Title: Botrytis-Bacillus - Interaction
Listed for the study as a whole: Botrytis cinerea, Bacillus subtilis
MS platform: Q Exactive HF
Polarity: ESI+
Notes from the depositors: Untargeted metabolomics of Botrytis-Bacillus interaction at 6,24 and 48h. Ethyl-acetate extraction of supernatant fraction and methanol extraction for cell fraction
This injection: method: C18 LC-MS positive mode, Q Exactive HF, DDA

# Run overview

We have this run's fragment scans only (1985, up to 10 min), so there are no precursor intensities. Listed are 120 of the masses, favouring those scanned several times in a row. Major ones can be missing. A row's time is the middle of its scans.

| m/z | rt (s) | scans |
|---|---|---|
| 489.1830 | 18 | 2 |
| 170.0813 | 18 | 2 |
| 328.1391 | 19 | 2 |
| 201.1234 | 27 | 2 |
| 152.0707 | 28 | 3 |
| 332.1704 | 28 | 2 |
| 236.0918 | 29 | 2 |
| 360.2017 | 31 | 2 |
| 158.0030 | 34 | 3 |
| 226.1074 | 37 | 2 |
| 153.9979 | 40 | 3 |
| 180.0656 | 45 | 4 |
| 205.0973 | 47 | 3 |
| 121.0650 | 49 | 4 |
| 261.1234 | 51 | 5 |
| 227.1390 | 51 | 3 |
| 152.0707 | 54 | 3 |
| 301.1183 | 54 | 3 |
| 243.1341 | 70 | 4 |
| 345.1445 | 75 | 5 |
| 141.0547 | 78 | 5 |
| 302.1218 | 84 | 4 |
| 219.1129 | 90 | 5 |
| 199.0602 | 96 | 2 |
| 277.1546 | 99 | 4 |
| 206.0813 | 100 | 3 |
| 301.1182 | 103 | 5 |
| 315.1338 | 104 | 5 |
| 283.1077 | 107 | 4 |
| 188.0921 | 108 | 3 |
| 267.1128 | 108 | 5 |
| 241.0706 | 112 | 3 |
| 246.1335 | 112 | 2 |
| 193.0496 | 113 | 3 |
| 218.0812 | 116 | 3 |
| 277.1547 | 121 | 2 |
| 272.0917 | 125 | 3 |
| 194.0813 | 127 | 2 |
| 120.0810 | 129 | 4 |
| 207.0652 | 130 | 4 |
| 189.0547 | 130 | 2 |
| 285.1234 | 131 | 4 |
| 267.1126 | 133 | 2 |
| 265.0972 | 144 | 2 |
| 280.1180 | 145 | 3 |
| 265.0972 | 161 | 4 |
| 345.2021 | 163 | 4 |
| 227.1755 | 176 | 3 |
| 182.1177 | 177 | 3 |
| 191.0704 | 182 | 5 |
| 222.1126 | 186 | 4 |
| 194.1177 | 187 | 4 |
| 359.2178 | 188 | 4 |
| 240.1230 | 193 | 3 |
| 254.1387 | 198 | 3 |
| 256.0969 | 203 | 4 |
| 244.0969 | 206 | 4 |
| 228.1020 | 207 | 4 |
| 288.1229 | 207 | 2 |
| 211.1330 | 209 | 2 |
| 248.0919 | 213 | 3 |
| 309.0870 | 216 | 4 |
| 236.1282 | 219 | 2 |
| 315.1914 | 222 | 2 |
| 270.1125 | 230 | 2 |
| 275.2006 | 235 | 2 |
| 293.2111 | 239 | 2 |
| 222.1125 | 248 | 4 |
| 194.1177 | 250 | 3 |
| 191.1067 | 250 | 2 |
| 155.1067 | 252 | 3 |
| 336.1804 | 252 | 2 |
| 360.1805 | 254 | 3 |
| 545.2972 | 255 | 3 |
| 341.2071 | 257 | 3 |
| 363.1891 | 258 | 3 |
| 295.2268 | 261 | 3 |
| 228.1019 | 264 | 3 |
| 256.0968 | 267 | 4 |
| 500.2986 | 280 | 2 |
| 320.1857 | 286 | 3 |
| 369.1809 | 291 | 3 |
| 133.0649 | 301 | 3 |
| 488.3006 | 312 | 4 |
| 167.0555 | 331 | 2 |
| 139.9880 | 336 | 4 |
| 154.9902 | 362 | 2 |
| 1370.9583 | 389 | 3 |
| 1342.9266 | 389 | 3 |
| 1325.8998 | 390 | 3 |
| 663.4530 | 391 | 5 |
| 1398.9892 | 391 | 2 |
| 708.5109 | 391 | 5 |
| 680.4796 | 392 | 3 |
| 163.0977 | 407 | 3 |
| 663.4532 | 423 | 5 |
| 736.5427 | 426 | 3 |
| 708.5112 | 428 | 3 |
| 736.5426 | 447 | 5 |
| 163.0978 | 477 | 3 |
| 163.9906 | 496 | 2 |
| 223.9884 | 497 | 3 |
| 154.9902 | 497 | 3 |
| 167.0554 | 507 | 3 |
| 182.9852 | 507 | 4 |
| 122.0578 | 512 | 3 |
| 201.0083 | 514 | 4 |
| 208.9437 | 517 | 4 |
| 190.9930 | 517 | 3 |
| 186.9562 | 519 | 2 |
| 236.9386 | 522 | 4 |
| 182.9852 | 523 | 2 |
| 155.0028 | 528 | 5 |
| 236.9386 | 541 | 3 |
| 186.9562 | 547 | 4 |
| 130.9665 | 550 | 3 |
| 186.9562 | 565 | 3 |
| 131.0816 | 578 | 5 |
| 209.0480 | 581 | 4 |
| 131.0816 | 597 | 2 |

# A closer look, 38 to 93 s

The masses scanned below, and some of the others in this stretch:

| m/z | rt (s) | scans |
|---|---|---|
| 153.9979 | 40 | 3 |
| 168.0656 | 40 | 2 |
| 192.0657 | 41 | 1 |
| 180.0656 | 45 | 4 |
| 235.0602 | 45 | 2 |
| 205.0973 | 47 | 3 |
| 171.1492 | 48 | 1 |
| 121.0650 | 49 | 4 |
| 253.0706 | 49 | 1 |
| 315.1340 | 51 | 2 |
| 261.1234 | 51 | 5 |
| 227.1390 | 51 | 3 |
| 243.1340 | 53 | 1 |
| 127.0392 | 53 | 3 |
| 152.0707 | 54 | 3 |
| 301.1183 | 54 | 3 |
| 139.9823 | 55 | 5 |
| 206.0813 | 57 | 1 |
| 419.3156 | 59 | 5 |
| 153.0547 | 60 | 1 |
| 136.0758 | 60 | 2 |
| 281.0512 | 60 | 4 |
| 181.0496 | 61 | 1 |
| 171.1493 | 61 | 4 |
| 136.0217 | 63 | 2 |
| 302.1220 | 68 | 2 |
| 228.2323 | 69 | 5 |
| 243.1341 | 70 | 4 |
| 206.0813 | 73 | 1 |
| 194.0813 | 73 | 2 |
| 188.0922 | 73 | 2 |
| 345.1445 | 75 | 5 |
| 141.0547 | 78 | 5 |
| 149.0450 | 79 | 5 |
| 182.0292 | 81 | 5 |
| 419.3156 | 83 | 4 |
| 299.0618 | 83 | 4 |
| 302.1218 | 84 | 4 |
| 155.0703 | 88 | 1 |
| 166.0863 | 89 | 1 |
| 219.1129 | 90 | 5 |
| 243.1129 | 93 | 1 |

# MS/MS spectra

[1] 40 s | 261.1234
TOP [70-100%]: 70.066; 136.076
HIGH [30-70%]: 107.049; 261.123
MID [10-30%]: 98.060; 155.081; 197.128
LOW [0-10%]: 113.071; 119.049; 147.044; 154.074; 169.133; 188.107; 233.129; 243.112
Neutral formula C14H16N2O3 ([M+H]+); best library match cyclo(tyrosyl-prolyl), SMILES O=C1C(Cc2ccc(O)cc2)N=C(O)C2CCCN12. Class: Organic acids and derivatives > Carboxylic acids and derivatives.
Peak formulas, by exact mass:
  70.066 C4H8N+ pyrrolinium (proline/pyrrolidine immonium)
  98.060 C5H8NO+
  107.049 C7H7O+ hydroxybenzyl
  113.071 C5H9N2O+
  119.049 C8H7O+
  136.076 C8H10NO+ tyrosine immonium
  147.044 C9H7O2+
  155.081 C7H11N2O2+ (piece *C1N=C(O)C2CCCN2C1=O)
  188.107 C12H14NO+ loss of C2H3NO2
  233.129 C13H17N2O2+ loss of CO
  261.123 C14H17N2O3+ precursor

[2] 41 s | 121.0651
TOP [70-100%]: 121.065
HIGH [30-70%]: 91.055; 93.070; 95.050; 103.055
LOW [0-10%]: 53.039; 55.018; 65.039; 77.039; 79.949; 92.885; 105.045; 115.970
Ion formula C8H9O+; adduct and structure open. Estimated probability 1.00.
Peak formulas, by exact mass:
  53.039 C4H5+ loss of C4H4O
  77.039 C6H5+ loss of C2H4O
  91.055 C7H7+ loss of CH2O
  93.070 C7H9+ loss of CO
  95.050 C6H7O+ loss of C2H2
  103.055 C8H7+ loss of H2O
  121.065 C8H9O+ precursor

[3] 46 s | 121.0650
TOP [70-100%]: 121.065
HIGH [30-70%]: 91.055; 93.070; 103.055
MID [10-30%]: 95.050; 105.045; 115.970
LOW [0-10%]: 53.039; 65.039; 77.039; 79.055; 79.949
Ion formula C8H9O+; adduct and structure open. Estimated probability 1.00.
Peak formulas, by exact mass:
  53.039 C4H5+ loss of C4H4O
  65.039 C5H5+ loss of C3H4O
  77.039 C6H5+ loss of C2H4O
  91.055 C7H7+ loss of CH2O
  93.070 C7H9+ loss of CO
  95.050 C6H7O+ loss of C2H2
  103.055 C8H7+ loss of H2O
  121.065 C8H9O+ precursor

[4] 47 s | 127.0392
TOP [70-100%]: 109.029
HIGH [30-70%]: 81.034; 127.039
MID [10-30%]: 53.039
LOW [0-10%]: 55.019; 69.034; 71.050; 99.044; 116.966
Ion formula C6H7O3+; adduct and structure open. Estimated probability 1.00.
Peak formulas, by exact mass:
  53.039 C4H5+ loss of C2H2O3
  55.019 C3H3O+ loss of C3H4O2
  71.050 C4H7O+ loss of C2O2
  81.034 C5H5O+ loss of CH2O2
  99.044 C5H7O2+ loss of CO
  109.029 C6H5O2+ loss of H2O
  127.039 C6H7O3+ precursor

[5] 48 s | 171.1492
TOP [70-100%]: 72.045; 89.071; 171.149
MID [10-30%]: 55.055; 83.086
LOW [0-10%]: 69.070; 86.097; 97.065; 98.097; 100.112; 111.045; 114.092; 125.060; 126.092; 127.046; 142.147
Likely formula C9H18N2O ([M+H]+, ion C9H19N2O+). Estimated probability 0.94.
Ranked candidates for C9H18N2O [M+H]+:
  3-Cyclohexyl-1,1-dimethylurea, CN(C)C(=O)NC1CCCCC1, p=0.38
  other, p=0.62
Peak formulas, by exact mass:
  55.055 C4H7+
  72.045 C3H6NO+ loss of C6H13N
  83.086 C6H11+ loss of C3H8N2O
  86.097 C5H12N+ loss of C4H7NO
  89.071 C3H9N2O+ loss of C6H10
  100.112 C6H14N+ loss of C3H5NO
  171.149 C9H19N2O+ precursor

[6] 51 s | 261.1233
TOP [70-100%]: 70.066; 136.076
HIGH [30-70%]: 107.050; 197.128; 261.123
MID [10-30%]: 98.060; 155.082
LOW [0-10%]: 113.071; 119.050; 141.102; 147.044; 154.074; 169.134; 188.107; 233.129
C14H16N2O3, seen as [M+H]+. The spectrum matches cyclo(tyrosyl-prolyl), O=C1C(Cc2ccc(O)cc2)N=C(O)C2CCCN12 (MSI level 2). Class: Organic acids and derivatives > Carboxylic acids and derivatives.
Peak formulas, by exact mass:
  70.066 C4H8N+ pyrrolinium (proline/pyrrolidine immonium)
  98.060 C5H8NO+
  107.050 C7H7O+ hydroxybenzyl
  113.071 C5H9N2O+
  119.050 C8H7O+
  136.076 C8H10NO+ tyrosine immonium
  147.044 C9H7O2+
  155.082 C7H11N2O2+ (piece *C1N=C(O)C2CCCN2C1=O)
  188.107 C12H14NO+ loss of C2H3NO2
  233.129 C13H17N2O2+ loss of CO
  261.123 C14H17N2O3+ precursor

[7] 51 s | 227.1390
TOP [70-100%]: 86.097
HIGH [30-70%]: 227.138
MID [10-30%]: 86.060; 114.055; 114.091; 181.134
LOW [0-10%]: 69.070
Likely formula C11H18N2O3 ([M+H]+, ion C11H19N2O3+). Estimated probability 0.83. Likely class: Carboxylic acids and derivatives.
Ranked candidates for C11H18N2O3 [M+H]+:
  cyclo(L-Leu-L-4-Hyp), CC(C)CC1NC(=O)C2CC(O)CN2C1=O, p=0.15
  CC(C)CC1NC(=O)C2C(O)CCN2C1=O, p=0.11
  CCC(C)C1NC(=O)C2CC(O)CN2C1=O, p=0.06
  CCC(C)C1NC(=O)C2C(O)CCN2C1=O, p=0.04
  CC(C)CC1N=C(O)C2CCC(O)N2C1=O, p=0.03
  other, p=0.61
Peak formulas, by exact mass:
  69.070 C5H9+
  86.060 C4H8NO+
  86.097 C5H12N+
  114.055 C5H8NO2+
  114.091 C6H12NO+
  181.134 C10H17N2O+ loss of CH2O2
  227.138 C11H19N2O3+ precursor

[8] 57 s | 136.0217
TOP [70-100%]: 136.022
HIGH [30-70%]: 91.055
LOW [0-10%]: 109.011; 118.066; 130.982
Tentative composition C7H6NS+.

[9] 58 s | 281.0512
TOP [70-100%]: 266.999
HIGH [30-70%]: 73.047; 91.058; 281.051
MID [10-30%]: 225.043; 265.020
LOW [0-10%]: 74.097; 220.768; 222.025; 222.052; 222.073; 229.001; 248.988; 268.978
Likely siloxane background ion. Estimated probability 0.95.

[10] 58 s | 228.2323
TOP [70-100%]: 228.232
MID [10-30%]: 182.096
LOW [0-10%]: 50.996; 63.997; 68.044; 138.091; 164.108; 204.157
Tentative composition C14H30NO+. This scan alone may not settle the call.

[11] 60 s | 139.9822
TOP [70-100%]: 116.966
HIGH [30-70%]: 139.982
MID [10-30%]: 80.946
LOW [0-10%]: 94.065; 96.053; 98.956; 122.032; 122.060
Likely inorganic or metal-containing ion. Estimated probability 0.80.

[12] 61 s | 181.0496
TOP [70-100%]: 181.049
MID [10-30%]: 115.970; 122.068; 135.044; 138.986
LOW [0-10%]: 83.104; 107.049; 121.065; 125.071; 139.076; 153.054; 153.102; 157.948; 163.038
Ion formula C9H9O4+; adduct and structure open.

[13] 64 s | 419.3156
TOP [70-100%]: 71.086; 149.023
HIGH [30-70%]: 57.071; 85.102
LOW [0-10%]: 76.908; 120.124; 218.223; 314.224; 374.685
Likely formula C26H42O4 ([M+H]+, ion C26H43O4+). Estimated probability 0.97. Likely class: Benzene and substituted derivatives.
Peak formulas, by exact mass:
  57.071 C4H9+
  71.086 C5H11+
  85.102 C6H13+
  149.023 C8H5O3+

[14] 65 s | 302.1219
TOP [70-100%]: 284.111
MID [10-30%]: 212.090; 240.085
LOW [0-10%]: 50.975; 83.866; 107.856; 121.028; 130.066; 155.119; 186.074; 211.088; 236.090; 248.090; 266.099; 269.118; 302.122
Tentative composition C16H17N2O4+. What was isolated is the M+1 isotope of that ion.

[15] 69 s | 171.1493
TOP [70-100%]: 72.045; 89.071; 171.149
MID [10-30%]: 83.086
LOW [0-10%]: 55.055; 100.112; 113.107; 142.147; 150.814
Likely formula C9H18N2O ([M+H]+, ion C9H19N2O+). Estimated probability 0.90.
Ranked candidates for C9H18N2O [M+H]+:
  3-Cyclohexyl-1,1-dimethylurea, CN(C)C(=O)NC1CCCCC1, p=0.28
  other, p=0.72
Peak formulas, by exact mass:
  55.055 C4H7+
  72.045 C3H6NO+ loss of C6H13N
  83.086 C6H11+ loss of C3H8N2O
  89.071 C3H9N2O+ loss of C6H10
  100.112 C6H14N+ loss of C3H5NO
  171.149 C9H19N2O+ precursor

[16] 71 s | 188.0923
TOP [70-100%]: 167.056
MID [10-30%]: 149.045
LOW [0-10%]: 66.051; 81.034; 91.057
Likely siloxane background ion. Estimated probability 0.95.

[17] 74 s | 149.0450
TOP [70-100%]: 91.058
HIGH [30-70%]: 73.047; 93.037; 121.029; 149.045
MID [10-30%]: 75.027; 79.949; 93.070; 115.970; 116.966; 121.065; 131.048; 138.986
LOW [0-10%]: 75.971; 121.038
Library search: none. No formula scored well.

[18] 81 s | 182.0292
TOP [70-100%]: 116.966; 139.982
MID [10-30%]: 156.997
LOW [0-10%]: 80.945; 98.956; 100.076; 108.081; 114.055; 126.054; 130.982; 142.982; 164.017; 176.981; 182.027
Likely inorganic or metal-containing ion. Estimated probability 0.80.

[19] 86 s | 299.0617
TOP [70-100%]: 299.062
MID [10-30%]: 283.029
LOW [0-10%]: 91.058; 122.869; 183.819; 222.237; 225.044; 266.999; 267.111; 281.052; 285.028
Likely metal adduct ion. Estimated probability 0.52.

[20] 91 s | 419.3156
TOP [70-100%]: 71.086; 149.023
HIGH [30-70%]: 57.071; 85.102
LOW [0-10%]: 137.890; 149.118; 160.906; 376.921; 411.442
Likely formula C26H42O4 ([M+H]+, ion C26H43O4+). Estimated probability 0.97. Likely class: Benzene and substituted derivatives.
Peak formulas, by exact mass:
  57.071 C4H9+
  71.086 C5H11+
  85.102 C6H13+
  149.023 C8H5O3+
  149.118 C7H17O3+

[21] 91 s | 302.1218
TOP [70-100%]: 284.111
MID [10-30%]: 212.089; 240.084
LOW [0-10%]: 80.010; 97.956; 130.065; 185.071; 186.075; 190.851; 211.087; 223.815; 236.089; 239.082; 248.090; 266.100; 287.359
Ion formula C16H17N2O4+; adduct and structure open. What was isolated is the M+1 isotope of that ion.

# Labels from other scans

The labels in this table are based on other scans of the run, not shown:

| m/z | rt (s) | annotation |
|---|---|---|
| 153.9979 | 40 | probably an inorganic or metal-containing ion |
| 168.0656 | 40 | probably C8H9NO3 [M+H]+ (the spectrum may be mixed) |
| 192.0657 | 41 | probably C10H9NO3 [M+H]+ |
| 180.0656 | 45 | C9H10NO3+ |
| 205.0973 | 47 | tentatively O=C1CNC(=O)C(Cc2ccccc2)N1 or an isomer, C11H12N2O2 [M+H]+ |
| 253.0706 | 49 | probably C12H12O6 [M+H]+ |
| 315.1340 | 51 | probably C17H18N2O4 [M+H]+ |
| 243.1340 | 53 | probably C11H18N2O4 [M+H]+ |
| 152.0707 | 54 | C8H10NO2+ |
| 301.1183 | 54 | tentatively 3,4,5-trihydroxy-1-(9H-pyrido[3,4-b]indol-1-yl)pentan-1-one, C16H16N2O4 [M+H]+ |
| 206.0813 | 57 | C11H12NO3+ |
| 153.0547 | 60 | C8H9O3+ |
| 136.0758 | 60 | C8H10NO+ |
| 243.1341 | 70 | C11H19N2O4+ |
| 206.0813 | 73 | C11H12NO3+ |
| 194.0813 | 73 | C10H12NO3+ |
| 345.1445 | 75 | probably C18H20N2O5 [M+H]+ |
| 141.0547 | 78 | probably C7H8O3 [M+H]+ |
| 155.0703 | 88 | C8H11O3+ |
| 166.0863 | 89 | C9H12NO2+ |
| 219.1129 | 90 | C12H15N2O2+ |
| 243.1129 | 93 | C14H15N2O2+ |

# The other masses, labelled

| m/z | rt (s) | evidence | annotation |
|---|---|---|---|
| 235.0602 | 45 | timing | probably [M+H-H2O]+ of the molecule that gives 253.0706 (C12H12O6) |
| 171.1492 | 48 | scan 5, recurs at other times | probably C9H18N2O [M+H]+ (perhaps background, or a peak's tail) |
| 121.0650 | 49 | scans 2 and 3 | C8H9O+ |
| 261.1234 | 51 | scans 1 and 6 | putatively cyclo(tyrosyl-prolyl), C14H16N2O3 [M+H]+ |
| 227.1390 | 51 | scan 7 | probably C11H18N2O3 [M+H]+ |
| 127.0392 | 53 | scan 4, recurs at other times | C6H7O3+ (perhaps background, or a peak's tail) |
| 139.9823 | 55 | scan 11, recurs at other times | probably an inorganic or metal-containing ion (perhaps background, or a peak's tail) |
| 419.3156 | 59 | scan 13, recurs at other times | probably C26H42O4 [M+H]+ (perhaps background, or a peak's tail) |
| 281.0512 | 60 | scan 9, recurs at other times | probably a siloxane background ion (perhaps background, or a peak's tail) |
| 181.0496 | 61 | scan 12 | probably C9H9O4+ |
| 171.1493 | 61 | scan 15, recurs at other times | probably C9H18N2O [M+H]+ (perhaps background, or a peak's tail) |
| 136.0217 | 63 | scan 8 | tentatively C7H6NS+ |
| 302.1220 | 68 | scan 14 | perhaps an isotope peak of C16H17N2O4+ |
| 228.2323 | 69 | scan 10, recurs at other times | tentatively C14H30NO+ (perhaps background, or a peak's tail) |
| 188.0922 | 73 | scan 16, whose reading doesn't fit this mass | unlabelled |
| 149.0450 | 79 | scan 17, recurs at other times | unlabelled (perhaps background, or a peak's tail) |
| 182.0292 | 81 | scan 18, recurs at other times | probably an inorganic or metal-containing ion (perhaps background, or a peak's tail) |
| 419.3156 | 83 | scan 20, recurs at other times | probably C26H42O4 [M+H]+ (perhaps background, or a peak's tail) |
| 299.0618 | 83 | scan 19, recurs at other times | probably a metal adduct ion (perhaps background, or a peak's tail) |
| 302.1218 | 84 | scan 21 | perhaps an isotope peak of C16H17N2O4+ |

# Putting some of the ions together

- At 49 s, 2 masses probably come from one molecule, C12H12O6: 253.0706 [M+H]+ and 235.0602 [M+H-H2O]+.